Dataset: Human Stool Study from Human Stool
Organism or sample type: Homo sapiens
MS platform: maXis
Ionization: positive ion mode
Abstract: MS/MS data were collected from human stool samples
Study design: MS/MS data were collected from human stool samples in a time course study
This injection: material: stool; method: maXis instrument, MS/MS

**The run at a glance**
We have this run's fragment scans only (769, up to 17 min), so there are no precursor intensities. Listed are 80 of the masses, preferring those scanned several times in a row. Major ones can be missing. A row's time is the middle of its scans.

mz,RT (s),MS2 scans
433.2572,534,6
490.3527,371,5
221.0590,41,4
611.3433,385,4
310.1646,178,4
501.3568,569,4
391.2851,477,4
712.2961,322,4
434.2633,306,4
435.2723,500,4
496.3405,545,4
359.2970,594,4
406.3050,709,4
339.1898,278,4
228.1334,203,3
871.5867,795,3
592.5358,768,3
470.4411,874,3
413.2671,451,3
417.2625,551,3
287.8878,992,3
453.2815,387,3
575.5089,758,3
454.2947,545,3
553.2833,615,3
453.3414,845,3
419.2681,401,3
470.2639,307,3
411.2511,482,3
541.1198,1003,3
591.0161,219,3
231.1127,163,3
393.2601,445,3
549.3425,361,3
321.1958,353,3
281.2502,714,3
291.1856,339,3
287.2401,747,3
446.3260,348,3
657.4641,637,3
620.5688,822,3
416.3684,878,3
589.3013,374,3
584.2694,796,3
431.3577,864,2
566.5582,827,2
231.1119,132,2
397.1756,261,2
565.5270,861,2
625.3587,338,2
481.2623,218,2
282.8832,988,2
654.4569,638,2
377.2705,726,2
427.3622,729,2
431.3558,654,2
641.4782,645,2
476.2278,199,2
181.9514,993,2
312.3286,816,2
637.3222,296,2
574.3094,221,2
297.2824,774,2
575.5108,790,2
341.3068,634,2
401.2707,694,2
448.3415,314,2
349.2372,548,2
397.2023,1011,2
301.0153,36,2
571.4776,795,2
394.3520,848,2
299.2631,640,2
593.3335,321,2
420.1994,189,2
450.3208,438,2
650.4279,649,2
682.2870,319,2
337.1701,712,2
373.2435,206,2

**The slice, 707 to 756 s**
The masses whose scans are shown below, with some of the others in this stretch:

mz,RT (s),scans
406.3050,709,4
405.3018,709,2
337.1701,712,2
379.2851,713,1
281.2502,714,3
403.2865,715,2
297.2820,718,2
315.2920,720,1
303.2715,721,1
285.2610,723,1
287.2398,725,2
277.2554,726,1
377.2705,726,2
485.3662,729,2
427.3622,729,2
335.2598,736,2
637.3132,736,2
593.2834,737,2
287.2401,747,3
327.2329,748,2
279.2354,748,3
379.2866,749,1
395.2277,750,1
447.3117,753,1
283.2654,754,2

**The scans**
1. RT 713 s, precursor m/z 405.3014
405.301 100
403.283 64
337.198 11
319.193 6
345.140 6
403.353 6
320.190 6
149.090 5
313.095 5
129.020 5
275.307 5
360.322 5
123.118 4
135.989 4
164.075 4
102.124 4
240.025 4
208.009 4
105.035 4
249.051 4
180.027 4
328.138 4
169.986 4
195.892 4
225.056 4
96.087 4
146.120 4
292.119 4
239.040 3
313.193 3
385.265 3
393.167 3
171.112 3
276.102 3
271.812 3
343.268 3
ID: Tentative formulas, best first: C25H41O4+ 0.19.

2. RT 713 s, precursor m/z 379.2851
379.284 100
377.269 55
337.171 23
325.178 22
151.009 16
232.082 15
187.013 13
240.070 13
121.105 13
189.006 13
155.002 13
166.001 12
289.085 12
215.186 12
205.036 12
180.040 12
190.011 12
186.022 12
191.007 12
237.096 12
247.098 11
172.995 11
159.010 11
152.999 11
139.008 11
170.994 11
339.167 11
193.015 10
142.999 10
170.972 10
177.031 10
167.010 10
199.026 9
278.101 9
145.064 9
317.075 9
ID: Ion formula probably C23H39O4+. This scan alone may not settle the call. Some main peaks are unassigned, so the spectrum may be mixed.

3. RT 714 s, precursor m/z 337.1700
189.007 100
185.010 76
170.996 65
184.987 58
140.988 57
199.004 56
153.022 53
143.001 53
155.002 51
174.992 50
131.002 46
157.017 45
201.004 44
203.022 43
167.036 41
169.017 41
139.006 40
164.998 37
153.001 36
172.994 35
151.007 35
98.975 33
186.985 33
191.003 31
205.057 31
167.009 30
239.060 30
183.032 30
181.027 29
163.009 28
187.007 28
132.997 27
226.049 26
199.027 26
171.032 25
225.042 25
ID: Reads as metal adduct ion. Confidence 0.62.

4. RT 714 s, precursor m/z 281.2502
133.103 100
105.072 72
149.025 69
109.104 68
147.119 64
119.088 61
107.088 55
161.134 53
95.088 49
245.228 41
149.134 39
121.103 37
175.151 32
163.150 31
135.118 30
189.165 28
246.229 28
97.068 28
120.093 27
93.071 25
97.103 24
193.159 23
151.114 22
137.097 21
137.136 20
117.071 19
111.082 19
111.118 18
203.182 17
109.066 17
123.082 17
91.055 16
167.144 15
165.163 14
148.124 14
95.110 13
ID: The ion is C18H33O2+. Confidence 1.00.
Peak formulas, by exact mass:
- 91.055 C7H7+
- 93.071 C7H9+
- 95.088 C7H11+
- 97.103 C7H13+
- 105.072 C8H9+
- 107.088 C8H11+
- 109.066 C7H9O+
- 111.082 C7H11O+
- 111.118 C8H15+
- 117.071 C9H9+
- 119.088 C9H11+
- 121.103 C9H13+
- 123.082 C8H11O+
- 133.103 C10H13+
- 135.118 C10H15+
- 137.097 C9H13O+
- 147.119 C11H15+
- 149.134 C11H17+
- 151.114 C10H15O+
- 163.150 C12H19+
- 165.163 C12H21+
- 167.144 C11H19O+
- 193.159 C13H21O+ (loss of C5H12O)
- 203.182 C15H23+
- 245.228 C18H29+ (loss of 2 H2O)

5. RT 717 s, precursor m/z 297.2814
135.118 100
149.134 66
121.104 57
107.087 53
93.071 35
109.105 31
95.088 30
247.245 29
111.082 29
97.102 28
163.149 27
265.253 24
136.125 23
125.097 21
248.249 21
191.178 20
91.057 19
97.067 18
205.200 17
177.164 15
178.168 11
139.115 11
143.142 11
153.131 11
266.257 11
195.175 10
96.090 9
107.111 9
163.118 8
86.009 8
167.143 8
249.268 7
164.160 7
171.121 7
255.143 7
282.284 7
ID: A weak lead: FA 18:1 methyl ester, C19H36O2, [M+H]+. Confidence 0.55.
Peak formulas, by exact mass:
- 93.071 C7H9+
- 97.067 C6H9O+
- 97.102 C7H13+
- 107.087 C8H11+
- 111.082 C7H11O+
- 125.097 C8H13O+
- 135.118 C10H15+
- 149.134 C11H17+
- 163.149 C12H19+
- 167.143 C11H19O+
- 195.175 C13H23O+
- 247.245 C18H31+
- 265.253 C18H33O+ (loss of CH4O)

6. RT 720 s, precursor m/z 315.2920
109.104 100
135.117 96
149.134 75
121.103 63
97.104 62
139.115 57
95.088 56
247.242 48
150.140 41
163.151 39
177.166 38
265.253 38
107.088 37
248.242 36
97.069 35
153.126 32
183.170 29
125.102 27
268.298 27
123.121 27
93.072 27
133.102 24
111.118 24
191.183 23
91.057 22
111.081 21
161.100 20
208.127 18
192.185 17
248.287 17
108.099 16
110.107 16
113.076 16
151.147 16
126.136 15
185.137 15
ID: Ion formula probably C19H39O3+. This scan alone may not settle the call. Some main peaks are unassigned, so the spectrum may be mixed.

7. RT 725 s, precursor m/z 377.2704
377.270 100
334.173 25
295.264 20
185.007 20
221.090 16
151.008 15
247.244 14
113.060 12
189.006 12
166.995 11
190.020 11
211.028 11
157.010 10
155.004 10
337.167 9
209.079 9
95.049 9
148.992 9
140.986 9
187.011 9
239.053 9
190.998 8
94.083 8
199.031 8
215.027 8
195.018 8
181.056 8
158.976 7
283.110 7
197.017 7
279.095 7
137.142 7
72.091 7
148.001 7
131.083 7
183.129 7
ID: Ion formula probably C23H37O4+. This scan alone may not settle the call.

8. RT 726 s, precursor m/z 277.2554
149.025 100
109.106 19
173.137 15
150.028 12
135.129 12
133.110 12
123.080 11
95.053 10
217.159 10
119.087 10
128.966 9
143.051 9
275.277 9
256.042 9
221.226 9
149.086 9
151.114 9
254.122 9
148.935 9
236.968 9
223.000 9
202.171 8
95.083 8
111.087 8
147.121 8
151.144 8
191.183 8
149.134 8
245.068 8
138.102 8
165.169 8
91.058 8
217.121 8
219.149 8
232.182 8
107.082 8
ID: Ion formula probably C19H33O+. This scan alone may not settle the call. Some main peaks are unassigned, so the spectrum may be mixed.

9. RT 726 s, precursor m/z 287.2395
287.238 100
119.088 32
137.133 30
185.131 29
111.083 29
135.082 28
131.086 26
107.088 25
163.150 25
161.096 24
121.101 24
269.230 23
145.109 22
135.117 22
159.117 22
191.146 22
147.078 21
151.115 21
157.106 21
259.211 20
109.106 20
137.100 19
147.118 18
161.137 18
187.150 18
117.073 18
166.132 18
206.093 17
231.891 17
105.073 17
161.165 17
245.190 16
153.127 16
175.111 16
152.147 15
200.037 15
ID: Ion formula probably C20H31O+.

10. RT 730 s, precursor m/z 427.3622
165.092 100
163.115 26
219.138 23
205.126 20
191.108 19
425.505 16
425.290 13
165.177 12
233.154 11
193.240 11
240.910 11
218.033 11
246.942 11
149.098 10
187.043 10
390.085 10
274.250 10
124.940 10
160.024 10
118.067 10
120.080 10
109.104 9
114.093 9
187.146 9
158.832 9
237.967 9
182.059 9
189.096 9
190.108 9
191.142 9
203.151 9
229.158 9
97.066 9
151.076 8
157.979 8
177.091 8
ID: The ion is C29H47O2+. This scan alone may not settle the call. Confidence 0.90.
Peak formulas, by exact mass:
- 97.066 C6H9O+
- 149.098 C10H13O+
- 151.076 C9H11O2+
- 165.092 C10H13O2+
- 177.091 C11H13O2+
- 191.108 C12H15O2+
- 191.142 C13H19O+
- 219.138 C14H19O2+
- 229.158 C16H21O+
- 233.154 C15H21O2+

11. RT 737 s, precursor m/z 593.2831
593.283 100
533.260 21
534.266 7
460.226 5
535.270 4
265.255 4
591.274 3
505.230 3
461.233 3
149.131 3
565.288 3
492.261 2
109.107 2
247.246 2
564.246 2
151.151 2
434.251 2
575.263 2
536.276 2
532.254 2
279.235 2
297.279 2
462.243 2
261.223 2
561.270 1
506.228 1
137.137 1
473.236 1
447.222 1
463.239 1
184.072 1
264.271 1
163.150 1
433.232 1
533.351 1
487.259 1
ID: Ion formula probably C35H37N4O5+. This scan alone may not settle the call. Confidence 0.63.
Peak formulas, by exact mass:
- 149.131 C6H17N2O2+
- 163.150 C12H19+
- 433.232 C30H29N2O+
- 434.251 C31H32NO+
- 447.222 C29H27N4O+
- 492.261 C33H34NO3+
- 505.230 C31H29N4O3+ (loss of C4H8O2)
- 533.260 C33H33N4O3+ (loss of C2H4O2)
- 535.270 C33H35N4O3+ (loss of C2H2O2)
- 565.288 C34H37N4O4+ (loss of CO)
- 575.263 C35H35N4O4+ (loss of H2O)
- 593.283 precursor

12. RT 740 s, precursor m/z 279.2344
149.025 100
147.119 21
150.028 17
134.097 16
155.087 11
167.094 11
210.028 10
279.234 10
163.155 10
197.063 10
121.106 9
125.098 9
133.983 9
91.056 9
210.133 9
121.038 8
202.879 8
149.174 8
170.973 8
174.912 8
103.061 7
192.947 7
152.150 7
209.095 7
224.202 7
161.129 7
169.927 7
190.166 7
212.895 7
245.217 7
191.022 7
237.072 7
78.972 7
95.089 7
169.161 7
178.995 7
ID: Unknown.

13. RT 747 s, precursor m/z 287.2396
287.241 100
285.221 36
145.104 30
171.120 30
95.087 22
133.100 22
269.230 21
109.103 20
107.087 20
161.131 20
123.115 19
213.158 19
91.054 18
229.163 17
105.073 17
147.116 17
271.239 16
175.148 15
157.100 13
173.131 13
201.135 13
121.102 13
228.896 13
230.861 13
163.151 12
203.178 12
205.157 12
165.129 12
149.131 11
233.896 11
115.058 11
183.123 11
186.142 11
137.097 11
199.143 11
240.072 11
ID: Ion formula probably C20H31O+.

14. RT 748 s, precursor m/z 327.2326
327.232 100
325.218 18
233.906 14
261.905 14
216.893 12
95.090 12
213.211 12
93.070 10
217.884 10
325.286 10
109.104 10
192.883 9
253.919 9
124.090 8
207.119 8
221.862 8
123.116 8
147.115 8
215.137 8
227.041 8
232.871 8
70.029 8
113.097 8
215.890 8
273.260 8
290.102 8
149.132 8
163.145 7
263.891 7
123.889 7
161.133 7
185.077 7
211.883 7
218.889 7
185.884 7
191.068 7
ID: Ion formula probably C22H31O2+.

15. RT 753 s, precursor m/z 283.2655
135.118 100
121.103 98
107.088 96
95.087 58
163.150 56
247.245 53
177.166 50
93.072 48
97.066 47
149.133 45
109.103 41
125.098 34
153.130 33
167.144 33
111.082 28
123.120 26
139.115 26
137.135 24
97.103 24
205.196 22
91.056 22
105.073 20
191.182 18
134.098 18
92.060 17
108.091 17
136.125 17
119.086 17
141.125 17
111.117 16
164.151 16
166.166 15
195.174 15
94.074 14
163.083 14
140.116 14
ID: The ion is C18H35O2+. This scan alone may not settle the call. Confidence 0.92.
Peak formulas, by exact mass:
- 91.056 C7H7+
- 93.072 C7H9+
- 95.087 C7H11+
- 97.066 C6H9O+
- 97.103 C7H13+
- 109.103 C8H13+
- 111.082 C7H11O+
- 111.117 C8H15+
- 119.086 C9H11+
- 121.103 C9H13+
- 125.098 C8H13O+
- 135.118 C10H15+
- 137.135 C10H17+
- 149.133 C11H17+
- 153.130 C10H17O+
- 167.144 C11H19O+
- 195.174 C13H23O+ (loss of C5H12O)
- 205.196 C15H25+
- 247.245 C18H31+ (loss of 2 H2O)

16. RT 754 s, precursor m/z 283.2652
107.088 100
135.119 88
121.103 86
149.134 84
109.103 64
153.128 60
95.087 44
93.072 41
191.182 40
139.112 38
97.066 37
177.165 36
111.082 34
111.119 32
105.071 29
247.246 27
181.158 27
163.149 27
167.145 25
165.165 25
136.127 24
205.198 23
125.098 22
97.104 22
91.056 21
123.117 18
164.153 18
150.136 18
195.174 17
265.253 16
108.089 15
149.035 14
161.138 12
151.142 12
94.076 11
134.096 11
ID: The ion is C18H35O2+. This scan alone may not settle the call. Confidence 0.93.
Peak formulas, by exact mass:
- 91.056 C7H7+
- 93.072 C7H9+
- 95.087 C7H11+
- 97.066 C6H9O+
- 105.071 C8H9+
- 107.088 C8H11+
- 109.103 C8H13+
- 111.082 C7H11O+
- 111.119 C8H15+
- 121.103 C9H13+
- 123.117 C9H15+
- 125.098 C8H13O+
- 135.119 C10H15+
- 139.112 C9H15O+
- 149.134 C11H17+
- 153.128 C10H17O+
- 165.165 C12H21+
- 167.145 C11H19O+
- 181.158 C12H21O+
- 195.174 C13H23O+ (loss of C5H12O)
- 265.253 C18H33O+ (loss of H2O)

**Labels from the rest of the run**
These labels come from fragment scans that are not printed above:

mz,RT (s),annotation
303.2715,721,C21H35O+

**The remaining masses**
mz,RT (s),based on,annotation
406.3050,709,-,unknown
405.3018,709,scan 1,unknown
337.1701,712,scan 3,probably a metal adduct ion
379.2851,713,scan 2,tentatively C23H39O4+ (the spectrum may be mixed)
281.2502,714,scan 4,C18H33O2+
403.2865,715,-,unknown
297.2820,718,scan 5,"tentatively FA 18:1 methyl ester, C19H36O2 [M+H]+"
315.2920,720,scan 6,tentatively C19H39O3+ (the spectrum may be mixed)
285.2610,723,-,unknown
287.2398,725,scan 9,tentatively C20H31O+
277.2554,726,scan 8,tentatively C19H33O+ (the spectrum may be mixed)
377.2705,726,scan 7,tentatively C23H37O4+
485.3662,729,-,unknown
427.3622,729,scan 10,probably C29H47O2+
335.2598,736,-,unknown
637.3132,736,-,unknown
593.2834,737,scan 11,tentatively C35H37N4O5+
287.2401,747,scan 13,tentatively C20H31O+
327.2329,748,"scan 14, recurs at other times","tentatively C22H31O2+ (perhaps background, or a peak's tail)"
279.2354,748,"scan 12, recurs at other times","unknown (perhaps background, or a peak's tail)"
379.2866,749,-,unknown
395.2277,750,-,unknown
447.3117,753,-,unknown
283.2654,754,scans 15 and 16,probably C18H35O2+